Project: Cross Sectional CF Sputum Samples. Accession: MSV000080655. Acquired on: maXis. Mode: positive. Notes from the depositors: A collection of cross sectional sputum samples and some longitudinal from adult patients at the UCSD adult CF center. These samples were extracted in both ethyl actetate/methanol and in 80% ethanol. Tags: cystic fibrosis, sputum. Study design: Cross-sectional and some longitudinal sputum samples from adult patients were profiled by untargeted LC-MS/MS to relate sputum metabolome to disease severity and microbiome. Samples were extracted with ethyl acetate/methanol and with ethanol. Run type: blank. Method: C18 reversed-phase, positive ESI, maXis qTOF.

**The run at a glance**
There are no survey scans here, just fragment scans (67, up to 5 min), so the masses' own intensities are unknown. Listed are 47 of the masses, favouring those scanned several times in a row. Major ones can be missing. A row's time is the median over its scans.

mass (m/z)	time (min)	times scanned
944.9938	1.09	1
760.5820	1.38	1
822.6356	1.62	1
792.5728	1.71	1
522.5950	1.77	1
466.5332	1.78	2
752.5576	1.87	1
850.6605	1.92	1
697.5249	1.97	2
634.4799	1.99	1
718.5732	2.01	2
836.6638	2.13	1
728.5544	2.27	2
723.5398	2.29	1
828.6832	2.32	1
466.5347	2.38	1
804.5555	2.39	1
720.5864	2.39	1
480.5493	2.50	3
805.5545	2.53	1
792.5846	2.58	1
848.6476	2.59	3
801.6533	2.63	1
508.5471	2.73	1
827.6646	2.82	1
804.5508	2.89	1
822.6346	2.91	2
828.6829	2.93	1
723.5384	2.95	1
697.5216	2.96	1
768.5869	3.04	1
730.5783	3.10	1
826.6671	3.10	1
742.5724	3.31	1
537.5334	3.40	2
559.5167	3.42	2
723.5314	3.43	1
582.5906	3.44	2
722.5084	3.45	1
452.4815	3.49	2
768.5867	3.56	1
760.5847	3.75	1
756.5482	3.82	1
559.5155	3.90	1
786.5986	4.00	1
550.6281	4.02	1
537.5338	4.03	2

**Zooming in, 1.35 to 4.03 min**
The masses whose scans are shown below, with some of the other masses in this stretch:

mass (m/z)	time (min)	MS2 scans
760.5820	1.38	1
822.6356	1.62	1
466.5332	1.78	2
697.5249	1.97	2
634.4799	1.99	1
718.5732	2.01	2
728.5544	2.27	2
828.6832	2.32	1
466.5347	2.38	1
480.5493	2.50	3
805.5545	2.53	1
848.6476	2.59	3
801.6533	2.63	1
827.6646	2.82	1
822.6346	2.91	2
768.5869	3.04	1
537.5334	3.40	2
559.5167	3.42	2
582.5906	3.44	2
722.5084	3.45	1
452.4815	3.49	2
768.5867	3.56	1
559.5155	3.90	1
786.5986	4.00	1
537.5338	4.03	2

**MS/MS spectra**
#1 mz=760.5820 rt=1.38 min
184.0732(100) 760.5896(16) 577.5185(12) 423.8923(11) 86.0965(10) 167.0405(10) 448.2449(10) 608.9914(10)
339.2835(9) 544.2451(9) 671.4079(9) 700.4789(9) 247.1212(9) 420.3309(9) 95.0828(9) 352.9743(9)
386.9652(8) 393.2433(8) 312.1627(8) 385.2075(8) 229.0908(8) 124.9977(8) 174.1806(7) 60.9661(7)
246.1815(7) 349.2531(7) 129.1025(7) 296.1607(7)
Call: [M+H]+ of PC 34:1, C42H82NO8P (rule-based lipid annotation).
Fragment ions: 86.0965 = C5H12N+ | 296.1607 = C12H27NO5P+ | 349.2531 = C25H33O+ | 393.2433 = C26H33O3+ | 448.2449 = C21H39NO7P+ | 577.5185 = C37H69O4+ | 760.5896 = C42H83NO8P+ precursor

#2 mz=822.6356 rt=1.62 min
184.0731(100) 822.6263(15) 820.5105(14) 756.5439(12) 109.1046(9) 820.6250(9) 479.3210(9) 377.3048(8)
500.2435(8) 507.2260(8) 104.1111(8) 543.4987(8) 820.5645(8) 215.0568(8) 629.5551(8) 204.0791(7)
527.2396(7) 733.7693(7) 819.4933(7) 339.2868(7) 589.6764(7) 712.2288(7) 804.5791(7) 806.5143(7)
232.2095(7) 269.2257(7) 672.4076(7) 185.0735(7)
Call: [M+H]+ of PC O-40:5, C48H88NO7P (rule-based lipid annotation). Only the total of carbons and double bonds is known.
Fragment ions: 204.0791 = C8H15NO3P+ | 269.2257 = C20H29+ | 377.3048 = C24H41O3+

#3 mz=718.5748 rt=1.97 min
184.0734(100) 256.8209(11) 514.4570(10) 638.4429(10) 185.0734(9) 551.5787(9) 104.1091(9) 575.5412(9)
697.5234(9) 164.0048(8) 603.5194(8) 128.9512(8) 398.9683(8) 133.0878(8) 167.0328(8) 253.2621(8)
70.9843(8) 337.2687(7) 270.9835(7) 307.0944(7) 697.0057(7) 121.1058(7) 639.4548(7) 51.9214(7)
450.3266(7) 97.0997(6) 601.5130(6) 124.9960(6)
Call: ether phosphatidylcholine; PC O-32:1; C40H80NO7P; [M+H]+.
Fragment ions: 167.0328 = C8H7O4+ | 551.5787 = C37H75O2+ | 575.5412 = C38H71O3+

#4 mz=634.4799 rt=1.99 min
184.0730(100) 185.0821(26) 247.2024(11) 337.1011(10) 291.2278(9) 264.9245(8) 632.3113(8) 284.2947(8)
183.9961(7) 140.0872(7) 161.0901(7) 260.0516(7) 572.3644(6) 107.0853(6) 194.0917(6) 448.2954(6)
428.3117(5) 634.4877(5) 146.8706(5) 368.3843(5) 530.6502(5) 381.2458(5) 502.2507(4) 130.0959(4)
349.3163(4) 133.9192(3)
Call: Likely formula C34H68NO7P ([M+H]+, ion C34H69NO7P+). Likely class: Glycerophospholipids.
Fragment ions: 107.0853 = C8H11+ | 284.2947 = C18H38NO+ | 428.3117 = C20H47NO6P+ | 634.4877 = C34H69NO7P+ precursor

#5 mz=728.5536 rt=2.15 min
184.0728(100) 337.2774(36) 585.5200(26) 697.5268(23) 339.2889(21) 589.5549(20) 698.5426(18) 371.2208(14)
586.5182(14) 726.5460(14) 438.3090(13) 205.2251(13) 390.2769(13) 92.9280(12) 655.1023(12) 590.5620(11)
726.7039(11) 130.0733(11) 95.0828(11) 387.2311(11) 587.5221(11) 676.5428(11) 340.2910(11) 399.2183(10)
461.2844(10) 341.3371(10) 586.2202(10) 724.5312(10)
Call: Formula only (level 4): ion C41H79NO7P+; adduct uncertain.
Fragment ions: 337.2774 = C24H35N+• | 339.2889 = C21H39O3+ | 585.5200 = C39H69O3+ | 586.5182 = C38H68NO3+ | 589.5549 = C39H73O3+

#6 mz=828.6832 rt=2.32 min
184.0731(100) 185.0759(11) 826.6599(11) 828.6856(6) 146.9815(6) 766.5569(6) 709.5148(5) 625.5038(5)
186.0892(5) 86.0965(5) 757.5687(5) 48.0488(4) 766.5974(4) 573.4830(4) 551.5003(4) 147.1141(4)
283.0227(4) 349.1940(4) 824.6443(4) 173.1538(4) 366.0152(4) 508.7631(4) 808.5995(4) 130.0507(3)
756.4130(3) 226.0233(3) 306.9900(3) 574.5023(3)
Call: Likely formula C48H94NO7P ([M+H]+, ion C48H95NO7P+). Likely class: Glycerophospholipids.
Fragment ions: 86.0965 = C5H12N+ | 186.0892 = C5H17NO4P+ | 828.6856 = C48H95NO7P+ precursor

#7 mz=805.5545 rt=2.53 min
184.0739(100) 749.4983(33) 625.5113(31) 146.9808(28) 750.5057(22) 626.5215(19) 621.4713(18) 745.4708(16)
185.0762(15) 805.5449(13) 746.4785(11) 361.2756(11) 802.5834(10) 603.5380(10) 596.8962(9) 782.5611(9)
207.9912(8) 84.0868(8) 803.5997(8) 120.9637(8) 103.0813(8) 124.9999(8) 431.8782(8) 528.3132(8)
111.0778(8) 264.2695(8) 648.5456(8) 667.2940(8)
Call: Tentative composition C46H79NO8P+. What was isolated is the M+1 isotope of that ion.

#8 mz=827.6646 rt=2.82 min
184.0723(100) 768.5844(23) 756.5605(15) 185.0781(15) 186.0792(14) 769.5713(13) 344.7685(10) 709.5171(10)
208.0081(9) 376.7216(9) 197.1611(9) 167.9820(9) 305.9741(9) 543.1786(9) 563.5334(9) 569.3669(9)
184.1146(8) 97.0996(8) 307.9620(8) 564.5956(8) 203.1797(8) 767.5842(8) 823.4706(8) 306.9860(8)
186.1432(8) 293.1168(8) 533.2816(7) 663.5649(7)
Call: Tentative composition C47H92N2O7P+.
Fragment ions: 203.1797 = C15H23+

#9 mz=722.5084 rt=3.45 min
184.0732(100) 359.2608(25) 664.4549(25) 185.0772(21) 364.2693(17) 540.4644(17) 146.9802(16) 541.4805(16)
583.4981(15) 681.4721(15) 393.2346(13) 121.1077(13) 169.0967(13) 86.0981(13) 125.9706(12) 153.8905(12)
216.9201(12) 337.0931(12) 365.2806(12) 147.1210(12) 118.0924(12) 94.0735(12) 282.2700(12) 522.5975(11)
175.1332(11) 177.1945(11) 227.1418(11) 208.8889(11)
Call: Tentative composition C41H73NO7P+.

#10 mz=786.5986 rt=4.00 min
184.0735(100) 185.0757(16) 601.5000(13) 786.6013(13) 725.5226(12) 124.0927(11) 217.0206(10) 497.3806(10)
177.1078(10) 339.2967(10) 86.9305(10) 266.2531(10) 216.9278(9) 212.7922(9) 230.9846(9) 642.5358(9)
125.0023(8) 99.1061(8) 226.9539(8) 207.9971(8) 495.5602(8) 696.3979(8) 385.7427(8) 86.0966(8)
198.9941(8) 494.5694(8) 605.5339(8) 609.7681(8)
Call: [M+H]+ of PC 36:2, C44H84NO8P (rule-based lipid annotation).
Fragment ions: 86.0966 = C5H12N+ | 786.6013 = C44H85NO8P+ precursor

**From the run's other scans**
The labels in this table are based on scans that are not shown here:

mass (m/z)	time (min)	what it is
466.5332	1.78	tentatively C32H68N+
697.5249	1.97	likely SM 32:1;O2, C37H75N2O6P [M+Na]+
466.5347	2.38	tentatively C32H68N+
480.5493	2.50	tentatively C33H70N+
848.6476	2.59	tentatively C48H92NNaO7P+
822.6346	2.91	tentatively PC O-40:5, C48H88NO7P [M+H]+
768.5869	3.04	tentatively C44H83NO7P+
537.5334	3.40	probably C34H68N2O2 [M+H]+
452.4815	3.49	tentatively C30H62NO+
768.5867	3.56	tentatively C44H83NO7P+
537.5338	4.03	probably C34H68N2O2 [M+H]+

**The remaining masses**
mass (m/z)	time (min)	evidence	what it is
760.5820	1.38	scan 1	PC 34:1, C42H82NO8P [M+H]+
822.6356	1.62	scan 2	PC O-40:5, C48H88NO7P [M+H]+
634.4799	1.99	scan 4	probably C34H68NO7P [M+H]+
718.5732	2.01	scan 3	PC O-32:1, C40H80NO7P [M+H]+
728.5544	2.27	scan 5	C41H79NO7P+
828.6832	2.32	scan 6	probably C48H94NO7P [M+H]+
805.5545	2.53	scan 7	perhaps an isotope peak of C46H79NO8P+
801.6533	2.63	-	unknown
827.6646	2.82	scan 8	tentatively C47H92N2O7P+
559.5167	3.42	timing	probably [M+Na]+ of the molecule that gives 537.5334 (C34H68N2O2)
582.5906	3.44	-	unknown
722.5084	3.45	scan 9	tentatively C41H73NO7P+
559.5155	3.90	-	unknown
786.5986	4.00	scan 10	PC 36:2, C44H84NO8P [M+H]+

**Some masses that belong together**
- At 3.40 min, 2 masses probably come from one molecule, C34H68N2O2: 537.5334 [M+H]+ and 559.5167 [M+Na]+.